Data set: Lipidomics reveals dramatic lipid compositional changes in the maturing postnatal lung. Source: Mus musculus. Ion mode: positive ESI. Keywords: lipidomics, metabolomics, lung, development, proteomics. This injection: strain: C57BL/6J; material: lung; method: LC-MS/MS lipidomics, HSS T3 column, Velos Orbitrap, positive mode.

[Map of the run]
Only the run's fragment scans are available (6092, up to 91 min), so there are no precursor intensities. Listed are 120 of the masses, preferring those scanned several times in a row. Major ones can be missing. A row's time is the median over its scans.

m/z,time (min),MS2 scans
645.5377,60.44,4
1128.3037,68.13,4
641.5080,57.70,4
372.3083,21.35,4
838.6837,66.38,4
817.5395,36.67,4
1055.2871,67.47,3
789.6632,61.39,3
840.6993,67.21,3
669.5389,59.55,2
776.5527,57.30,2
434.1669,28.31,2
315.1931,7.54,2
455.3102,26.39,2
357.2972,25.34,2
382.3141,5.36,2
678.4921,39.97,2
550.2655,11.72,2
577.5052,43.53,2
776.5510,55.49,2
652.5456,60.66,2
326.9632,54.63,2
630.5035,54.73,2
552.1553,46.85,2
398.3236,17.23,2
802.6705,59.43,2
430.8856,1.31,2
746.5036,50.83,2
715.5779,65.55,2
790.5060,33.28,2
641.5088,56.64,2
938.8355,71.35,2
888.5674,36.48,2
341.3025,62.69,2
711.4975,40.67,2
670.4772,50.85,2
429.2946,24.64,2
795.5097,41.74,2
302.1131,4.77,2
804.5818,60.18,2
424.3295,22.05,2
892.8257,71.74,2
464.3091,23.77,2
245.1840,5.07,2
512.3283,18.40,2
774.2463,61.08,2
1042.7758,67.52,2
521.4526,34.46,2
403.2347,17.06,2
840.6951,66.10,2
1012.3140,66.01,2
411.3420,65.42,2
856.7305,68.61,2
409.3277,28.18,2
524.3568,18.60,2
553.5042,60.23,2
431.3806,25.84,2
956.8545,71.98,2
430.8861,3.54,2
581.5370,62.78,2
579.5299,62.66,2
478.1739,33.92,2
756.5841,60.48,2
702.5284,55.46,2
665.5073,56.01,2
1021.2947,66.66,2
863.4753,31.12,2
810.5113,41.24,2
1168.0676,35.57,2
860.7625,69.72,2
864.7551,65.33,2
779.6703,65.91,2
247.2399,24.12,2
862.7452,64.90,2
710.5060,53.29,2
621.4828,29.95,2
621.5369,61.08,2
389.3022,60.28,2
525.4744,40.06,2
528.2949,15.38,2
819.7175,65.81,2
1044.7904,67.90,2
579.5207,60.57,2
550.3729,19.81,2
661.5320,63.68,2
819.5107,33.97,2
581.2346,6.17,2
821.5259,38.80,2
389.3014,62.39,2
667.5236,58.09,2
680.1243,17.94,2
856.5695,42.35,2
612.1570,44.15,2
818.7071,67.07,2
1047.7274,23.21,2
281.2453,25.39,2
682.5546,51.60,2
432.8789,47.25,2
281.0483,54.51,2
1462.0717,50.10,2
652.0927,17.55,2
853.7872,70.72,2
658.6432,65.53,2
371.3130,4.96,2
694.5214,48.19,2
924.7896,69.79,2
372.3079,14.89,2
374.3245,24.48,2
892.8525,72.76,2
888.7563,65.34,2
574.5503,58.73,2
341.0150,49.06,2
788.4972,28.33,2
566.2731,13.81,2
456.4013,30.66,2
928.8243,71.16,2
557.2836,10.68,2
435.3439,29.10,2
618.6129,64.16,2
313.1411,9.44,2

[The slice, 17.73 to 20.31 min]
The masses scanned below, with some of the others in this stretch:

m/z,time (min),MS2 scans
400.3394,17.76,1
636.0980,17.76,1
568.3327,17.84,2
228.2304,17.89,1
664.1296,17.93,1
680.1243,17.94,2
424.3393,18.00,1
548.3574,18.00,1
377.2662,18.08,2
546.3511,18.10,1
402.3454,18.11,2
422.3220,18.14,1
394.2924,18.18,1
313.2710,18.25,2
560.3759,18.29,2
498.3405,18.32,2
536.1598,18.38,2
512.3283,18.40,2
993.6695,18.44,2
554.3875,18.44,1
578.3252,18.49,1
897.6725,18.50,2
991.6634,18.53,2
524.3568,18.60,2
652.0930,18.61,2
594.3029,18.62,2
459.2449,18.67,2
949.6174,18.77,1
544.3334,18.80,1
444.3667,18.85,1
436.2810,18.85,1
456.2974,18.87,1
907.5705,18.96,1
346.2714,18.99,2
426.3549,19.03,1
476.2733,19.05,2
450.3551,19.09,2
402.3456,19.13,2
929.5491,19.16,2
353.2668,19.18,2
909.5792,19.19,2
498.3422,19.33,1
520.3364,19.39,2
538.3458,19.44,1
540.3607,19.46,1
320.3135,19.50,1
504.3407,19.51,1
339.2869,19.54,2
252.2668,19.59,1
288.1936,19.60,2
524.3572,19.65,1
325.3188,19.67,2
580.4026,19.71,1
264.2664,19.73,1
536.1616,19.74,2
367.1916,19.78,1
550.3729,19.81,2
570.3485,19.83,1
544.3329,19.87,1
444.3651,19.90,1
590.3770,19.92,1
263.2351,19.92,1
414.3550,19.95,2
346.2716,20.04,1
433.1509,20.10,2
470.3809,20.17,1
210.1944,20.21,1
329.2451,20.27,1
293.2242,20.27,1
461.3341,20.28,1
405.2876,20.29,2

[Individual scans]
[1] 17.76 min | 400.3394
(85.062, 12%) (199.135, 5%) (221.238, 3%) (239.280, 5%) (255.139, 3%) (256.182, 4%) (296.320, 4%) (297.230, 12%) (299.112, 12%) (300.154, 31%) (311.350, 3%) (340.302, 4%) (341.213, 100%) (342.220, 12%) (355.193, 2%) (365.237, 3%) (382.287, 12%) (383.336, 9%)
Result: Ion formula probably C23H46NO4+. Much of the strong signal is not assigned to this ion.

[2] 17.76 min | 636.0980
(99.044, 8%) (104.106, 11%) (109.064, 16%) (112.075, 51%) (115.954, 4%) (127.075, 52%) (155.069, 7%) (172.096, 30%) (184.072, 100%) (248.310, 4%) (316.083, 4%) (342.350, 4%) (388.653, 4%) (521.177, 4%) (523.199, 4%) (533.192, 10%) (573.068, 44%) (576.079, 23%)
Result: Mass differences fit C2H4O2 to 576.079. Tentative formulas, best first: C23H26NO20+ 0.59. Under C23H26NO20+: assigned product ions: 576.079 C21H22NO18+, 573.068 C22H21O18+, 172.096 C8H14NO3+, 155.069 C8H11O3+, 127.075 C7H11O2+, 112.075 C6H10NO+, 109.064 C7H9O+, 104.106 C5H14NO+, 99.044 C5H7O2+. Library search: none.

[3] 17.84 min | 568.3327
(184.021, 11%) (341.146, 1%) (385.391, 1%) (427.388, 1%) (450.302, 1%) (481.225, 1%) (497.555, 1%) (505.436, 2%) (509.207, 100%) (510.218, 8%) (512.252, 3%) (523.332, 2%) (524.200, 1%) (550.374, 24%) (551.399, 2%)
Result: Ion formula probably C28H52NNaO7P+. A better scan would help confirm this. Much of the strong signal is not assigned to this ion.

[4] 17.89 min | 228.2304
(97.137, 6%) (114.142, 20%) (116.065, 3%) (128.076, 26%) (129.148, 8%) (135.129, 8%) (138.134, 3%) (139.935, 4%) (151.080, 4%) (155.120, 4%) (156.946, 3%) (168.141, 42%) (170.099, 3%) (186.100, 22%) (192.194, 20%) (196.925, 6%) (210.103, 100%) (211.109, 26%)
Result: Ion formula probably C14H30NO+. Much of the strong signal is not assigned to this ion.

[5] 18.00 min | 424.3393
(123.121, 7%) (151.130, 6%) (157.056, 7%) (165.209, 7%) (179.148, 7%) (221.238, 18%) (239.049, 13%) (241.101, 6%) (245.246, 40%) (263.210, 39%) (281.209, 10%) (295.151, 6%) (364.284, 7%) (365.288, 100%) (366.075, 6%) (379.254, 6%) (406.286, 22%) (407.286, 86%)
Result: Ion formula probably C25H46NO4+. A better scan would help confirm this.

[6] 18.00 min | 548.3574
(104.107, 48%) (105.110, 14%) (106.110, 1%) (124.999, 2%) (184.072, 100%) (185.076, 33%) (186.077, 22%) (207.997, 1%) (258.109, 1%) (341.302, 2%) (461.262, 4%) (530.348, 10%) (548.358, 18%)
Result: A weak lead: LPC 20:3, C28H52NO7P, [M+H]+. What was isolated is the M+2 isotope of that ion. Confidence 0.64.

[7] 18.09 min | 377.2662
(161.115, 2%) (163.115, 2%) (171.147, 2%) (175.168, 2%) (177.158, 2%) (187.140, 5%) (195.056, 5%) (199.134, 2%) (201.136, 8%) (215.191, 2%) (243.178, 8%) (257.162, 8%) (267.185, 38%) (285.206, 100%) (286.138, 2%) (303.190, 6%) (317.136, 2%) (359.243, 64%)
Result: Ion formula C23H37O4+; adduct and structure open. A better scan would help confirm this. Much of the strong signal is not assigned to this ion.

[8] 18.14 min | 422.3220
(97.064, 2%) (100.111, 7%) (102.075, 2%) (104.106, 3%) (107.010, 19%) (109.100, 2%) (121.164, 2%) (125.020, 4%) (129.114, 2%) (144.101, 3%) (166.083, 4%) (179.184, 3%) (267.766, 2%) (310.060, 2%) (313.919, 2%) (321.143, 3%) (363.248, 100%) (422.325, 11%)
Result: Small ions: 100.111 C6H14N+. Formula: undetermined. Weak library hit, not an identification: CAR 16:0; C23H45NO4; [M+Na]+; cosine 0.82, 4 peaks.

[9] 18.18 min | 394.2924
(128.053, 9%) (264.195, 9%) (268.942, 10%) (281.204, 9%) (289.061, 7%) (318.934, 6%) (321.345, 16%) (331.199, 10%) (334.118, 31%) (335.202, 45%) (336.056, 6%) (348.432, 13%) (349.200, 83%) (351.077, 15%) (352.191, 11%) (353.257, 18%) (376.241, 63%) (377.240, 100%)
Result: Ion formula probably C23H40NO4+. A better scan would help confirm this. Much of the strong signal is not assigned to this ion.

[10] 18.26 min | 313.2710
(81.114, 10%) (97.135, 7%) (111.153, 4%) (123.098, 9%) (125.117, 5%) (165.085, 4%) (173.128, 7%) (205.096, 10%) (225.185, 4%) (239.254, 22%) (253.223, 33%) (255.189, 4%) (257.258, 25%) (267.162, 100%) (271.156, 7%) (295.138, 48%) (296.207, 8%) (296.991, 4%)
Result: Ion formula C19H37O3+; adduct and structure open. A better scan would help confirm this. Much of the strong signal is not assigned to this ion.

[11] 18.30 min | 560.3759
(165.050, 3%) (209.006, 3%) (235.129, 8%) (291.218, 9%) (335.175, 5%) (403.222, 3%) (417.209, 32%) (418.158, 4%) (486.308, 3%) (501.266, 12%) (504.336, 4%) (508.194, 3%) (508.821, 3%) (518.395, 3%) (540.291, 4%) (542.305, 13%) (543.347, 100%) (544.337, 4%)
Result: Ion formula probably C29H54NO9+. A better scan would help confirm this.

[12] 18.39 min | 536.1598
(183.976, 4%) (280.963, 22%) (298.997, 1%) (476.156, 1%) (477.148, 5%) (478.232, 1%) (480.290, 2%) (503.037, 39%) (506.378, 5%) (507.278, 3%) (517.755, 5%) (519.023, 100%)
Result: Likely siloxane background ion. A better scan would help confirm this. Confidence 0.93.

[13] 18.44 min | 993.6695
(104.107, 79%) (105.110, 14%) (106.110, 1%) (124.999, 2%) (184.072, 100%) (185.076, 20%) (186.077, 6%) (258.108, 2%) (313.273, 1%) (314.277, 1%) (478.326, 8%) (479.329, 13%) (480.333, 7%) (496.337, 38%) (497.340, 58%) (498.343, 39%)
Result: Ion formula probably C48H101N2O14P2+. What was isolated is the M+2 isotope of that ion. Confidence 0.76.

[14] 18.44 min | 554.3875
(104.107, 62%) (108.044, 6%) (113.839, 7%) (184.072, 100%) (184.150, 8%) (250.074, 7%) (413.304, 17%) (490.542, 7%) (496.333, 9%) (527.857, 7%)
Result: Small ions: 108.044 C6H6NO+, 104.107 C5H14NO+. Formula: undetermined. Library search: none.

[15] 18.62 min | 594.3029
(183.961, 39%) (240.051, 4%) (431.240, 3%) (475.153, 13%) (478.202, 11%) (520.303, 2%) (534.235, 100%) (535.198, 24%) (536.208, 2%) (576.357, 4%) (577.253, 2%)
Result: Ion formula probably C35H40N5O4+. Confidence 0.62.
Annotated peaks:
534.235 = C33H32N3O4+ (C2H8N2 lost)

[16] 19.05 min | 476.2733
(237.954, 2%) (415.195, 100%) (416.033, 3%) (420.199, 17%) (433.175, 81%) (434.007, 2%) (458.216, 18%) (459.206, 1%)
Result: Ion formula C21H44NNaO7P+; adduct and structure open. A better scan would help confirm this. Much of the strong signal is not assigned to this ion.

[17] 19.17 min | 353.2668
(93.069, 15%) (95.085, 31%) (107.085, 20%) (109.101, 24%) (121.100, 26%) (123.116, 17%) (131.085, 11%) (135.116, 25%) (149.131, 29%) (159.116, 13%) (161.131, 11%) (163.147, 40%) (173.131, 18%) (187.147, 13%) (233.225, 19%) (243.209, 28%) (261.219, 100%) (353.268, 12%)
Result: Probably MG 18:3, C21H36O4, as [M+H]+. Confidence 0.76.
Annotated peaks:
353.268 = precursor
261.219 = C18H29O+ (C3H8O3 lost)
243.209 = C18H27+
233.225 = C17H29+ (C4H8O4 lost)
187.147 = C14H19+
173.131 = C13H17+
163.147 = C12H19+ (C9H18O4 lost)
161.131 = C12H17+ (C9H20O4 lost)
159.116 = C12H15+
149.131 = C11H17+
135.116 = C10H15+
131.085 = C10H11+
123.116 = C9H15+
121.100 = C9H13+
109.101 = C8H13+
107.085 = C8H11+
95.085 = C7H11+
93.069 = C7H9+

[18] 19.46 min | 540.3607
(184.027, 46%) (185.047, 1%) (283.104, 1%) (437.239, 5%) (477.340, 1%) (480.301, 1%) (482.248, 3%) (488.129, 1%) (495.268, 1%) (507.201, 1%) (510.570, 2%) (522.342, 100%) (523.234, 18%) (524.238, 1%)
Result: Ion formula C26H55NO8P+; adduct and structure open. A better scan would help confirm this. Much of the strong signal is not assigned to this ion.

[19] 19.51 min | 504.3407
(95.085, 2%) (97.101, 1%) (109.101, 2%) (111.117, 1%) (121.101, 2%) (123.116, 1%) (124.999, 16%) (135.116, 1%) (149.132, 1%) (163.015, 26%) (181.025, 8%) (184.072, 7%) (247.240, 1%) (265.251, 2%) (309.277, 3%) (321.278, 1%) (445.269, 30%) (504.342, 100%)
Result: Probably LPC O-18:3, C26H50NO6P, as [M+H]+. Confidence 0.89.
Annotated peaks:
504.342 = precursor
445.269 = C23H42O6P+ (C3H9N lost)
309.277 = C20H37O2+ (C6H14NO4P lost)
265.251 = C18H33O+
184.072 = C5H15NO4P+
181.025 = C5H10O5P+
163.015 = C5H8O4P+
135.116 = C10H15+
124.999 = C2H6O4P+
121.101 = C9H13+
109.101 = C8H13+
95.085 = C7H11+

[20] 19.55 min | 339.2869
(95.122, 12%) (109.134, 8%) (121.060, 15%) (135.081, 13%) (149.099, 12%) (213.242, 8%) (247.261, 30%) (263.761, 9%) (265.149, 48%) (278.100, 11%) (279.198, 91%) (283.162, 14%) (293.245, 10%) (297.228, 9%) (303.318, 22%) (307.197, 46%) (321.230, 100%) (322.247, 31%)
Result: Ion formula C21H39O3+; adduct and structure open. A better scan would help confirm this. Much of the strong signal is not assigned to this ion.

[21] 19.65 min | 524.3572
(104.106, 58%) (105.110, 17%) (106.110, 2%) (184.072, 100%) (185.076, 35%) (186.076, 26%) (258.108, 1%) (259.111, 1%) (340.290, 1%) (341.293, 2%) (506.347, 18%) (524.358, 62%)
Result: Mass differences fit H2O to 506.347. Small ions: 104.106 C5H14NO+. Formula: undetermined. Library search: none.

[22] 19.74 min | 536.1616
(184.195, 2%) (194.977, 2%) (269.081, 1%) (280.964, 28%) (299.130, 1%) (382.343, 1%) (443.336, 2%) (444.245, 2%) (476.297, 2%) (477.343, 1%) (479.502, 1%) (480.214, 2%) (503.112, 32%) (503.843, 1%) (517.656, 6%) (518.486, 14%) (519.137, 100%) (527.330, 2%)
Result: Likely siloxane background ion. A better scan would help confirm this. Confidence 0.93.

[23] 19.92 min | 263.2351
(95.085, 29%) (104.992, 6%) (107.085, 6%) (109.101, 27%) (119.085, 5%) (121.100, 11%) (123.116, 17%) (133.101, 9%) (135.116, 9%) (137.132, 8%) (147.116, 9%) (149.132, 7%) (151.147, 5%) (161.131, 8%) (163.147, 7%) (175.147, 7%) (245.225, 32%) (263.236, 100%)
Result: Ion formula C18H31O+; adduct and structure open. Confidence 1.00. Class: Fatty Acyls.
Annotated peaks:
263.236 = precursor
245.225 = C18H29+ (H2O lost)
175.147 = C13H19+ (C5H12O lost)
163.147 = C12H19+ (C6H12O lost)
161.131 = C12H17+ (C6H14O lost)
151.147 = C11H19+ (C7H12O lost)
149.132 = C11H17+ (C7H14O lost)
147.116 = C11H15+ (C7H16O lost)
137.132 = C10H17+ (C8H14O lost)
135.116 = C10H15+ (C8H16O lost)
133.101 = C10H13+ (C8H18O lost)
123.116 = C9H15+ (C9H16O lost)
121.100 = C9H13+ (C9H18O lost)
119.085 = C9H11+ (C9H20O lost)
109.101 = C8H13+ (C10H18O lost)
107.085 = C8H11+ (C10H20O lost)
95.085 = C7H11+ (C11H20O lost)

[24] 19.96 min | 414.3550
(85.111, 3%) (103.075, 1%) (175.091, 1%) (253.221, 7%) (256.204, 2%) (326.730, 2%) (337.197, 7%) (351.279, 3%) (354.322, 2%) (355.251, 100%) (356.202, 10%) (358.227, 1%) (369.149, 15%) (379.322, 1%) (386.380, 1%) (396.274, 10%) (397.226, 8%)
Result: Ion formula C24H48NO4+; adduct and structure open. A better scan would help confirm this. Much of the strong signal is not assigned to this ion.

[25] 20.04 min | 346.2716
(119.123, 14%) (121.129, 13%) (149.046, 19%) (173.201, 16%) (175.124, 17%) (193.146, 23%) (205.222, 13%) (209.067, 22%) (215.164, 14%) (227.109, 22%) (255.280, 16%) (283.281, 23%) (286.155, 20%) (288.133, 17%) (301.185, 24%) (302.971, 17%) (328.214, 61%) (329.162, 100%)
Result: Ion formula probably C22H36NO2+. A better scan would help confirm this. Much of the strong signal is not assigned to this ion.

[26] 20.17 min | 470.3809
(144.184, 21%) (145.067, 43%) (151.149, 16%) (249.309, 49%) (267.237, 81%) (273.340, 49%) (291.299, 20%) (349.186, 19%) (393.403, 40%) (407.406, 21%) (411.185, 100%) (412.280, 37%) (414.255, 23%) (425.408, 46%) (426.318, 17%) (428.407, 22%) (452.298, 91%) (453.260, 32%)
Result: Ion formula probably C27H52NO5+. A better scan would help confirm this.

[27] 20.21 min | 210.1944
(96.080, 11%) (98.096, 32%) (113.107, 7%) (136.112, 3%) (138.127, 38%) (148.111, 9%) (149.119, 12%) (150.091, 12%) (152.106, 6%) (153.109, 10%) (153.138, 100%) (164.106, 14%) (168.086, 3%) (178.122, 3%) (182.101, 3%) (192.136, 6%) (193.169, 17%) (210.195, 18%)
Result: Ion C12H24N3+, likely [M+H]+ of C12H23N3; structure open. Confidence 0.84.
Annotated peaks:
210.195 = precursor
193.169 = C12H21N2+ (NH3 lost)
153.138 = C9H17N2+ (C3H7N lost)
149.119 = C10H15N+•
138.127 = C9H16N+ (C3H8N2 lost)
113.107 = C6H13N2+ (C6H11N lost)
98.096 = C6H12N+ (C6H12N2 lost)
96.080 = C6H10N+ (C6H14N2 lost)

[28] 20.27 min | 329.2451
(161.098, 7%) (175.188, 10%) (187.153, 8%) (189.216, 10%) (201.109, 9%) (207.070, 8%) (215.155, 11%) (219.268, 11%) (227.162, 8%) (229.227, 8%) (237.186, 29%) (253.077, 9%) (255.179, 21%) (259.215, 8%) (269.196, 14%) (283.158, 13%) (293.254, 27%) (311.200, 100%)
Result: Ion formula C22H33O2+; adduct and structure open. A better scan would help confirm this. Much of the strong signal is not assigned to this ion.

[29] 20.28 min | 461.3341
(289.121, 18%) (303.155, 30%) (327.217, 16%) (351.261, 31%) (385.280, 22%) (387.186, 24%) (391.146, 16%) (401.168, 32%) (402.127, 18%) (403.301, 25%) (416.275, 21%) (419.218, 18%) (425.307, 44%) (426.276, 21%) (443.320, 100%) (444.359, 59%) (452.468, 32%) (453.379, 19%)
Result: Ion formula probably C27H45N2O4+. Much of the strong signal is not assigned to this ion.

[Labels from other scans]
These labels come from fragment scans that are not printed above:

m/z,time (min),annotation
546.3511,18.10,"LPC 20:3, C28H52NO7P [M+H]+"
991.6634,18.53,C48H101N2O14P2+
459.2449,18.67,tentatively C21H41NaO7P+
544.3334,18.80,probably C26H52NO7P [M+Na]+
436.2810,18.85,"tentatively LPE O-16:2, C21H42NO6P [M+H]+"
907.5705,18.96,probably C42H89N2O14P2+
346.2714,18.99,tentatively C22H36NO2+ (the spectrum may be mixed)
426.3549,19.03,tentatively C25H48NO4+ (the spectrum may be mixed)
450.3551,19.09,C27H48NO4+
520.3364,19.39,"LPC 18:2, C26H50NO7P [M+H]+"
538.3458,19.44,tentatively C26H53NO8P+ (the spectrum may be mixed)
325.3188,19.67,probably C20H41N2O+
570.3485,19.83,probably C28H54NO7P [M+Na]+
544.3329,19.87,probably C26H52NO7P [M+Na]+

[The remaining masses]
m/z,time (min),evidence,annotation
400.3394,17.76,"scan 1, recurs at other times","tentatively C23H46NO4+ (the spectrum may be mixed) (perhaps background, or a peak's tail)"
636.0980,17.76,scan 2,unlabelled
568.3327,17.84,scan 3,tentatively C28H52NNaO7P+ (the spectrum may be mixed)
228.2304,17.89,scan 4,tentatively C14H30NO+ (the spectrum may be mixed)
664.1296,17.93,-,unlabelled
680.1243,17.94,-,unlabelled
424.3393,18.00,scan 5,tentatively C25H46NO4+
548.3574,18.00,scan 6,perhaps an isotope peak of C28H53NO7P+
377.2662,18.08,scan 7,probably C23H37O4+ (the spectrum may be mixed)
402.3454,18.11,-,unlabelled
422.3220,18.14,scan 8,unlabelled
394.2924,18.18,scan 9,tentatively C23H40NO4+ (the spectrum may be mixed)
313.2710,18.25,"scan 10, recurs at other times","probably C19H37O3+ (the spectrum may be mixed) (perhaps background, or a peak's tail)"
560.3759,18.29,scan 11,tentatively C29H54NO9+
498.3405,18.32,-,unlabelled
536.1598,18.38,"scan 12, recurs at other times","probably a siloxane background ion (perhaps background, or a peak's tail)"
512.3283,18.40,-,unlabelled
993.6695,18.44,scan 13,perhaps an isotope peak of C48H101N2O14P2+
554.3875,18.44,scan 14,unlabelled
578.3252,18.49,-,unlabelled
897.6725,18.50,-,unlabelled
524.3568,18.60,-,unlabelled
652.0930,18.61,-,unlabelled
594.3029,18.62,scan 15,tentatively C35H40N5O4+
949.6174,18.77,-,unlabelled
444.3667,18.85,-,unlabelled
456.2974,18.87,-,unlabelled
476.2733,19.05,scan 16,probably C21H44NNaO7P+ (the spectrum may be mixed)
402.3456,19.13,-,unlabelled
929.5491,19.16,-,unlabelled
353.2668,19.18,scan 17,"likely MG 18:3, C21H36O4 [M+H]+"
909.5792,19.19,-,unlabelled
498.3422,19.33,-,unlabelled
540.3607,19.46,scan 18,probably C26H55NO8P+ (the spectrum may be mixed)
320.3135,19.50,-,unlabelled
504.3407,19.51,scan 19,"likely LPC O-18:3, C26H50NO6P [M+H]+"
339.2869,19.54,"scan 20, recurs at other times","probably C21H39O3+ (the spectrum may be mixed) (perhaps background, or a peak's tail)"
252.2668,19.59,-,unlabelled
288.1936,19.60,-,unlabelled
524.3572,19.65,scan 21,unlabelled
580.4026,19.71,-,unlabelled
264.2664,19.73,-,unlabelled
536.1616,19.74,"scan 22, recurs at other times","probably a siloxane background ion (perhaps background, or a peak's tail)"
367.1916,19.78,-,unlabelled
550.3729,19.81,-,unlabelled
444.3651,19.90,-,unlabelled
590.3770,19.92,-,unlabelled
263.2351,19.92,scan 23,C18H31O+
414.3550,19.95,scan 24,probably C24H48NO4+ (the spectrum may be mixed)
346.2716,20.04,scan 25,tentatively C22H36NO2+ (the spectrum may be mixed)
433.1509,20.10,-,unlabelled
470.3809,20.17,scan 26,tentatively C27H52NO5+
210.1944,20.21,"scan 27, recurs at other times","probably C12H23N3 [M+H]+ (perhaps background, or a peak's tail)"
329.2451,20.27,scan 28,probably C22H33O2+ (the spectrum may be mixed)
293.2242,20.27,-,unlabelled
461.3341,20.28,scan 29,tentatively C27H45N2O4+ (the spectrum may be mixed)
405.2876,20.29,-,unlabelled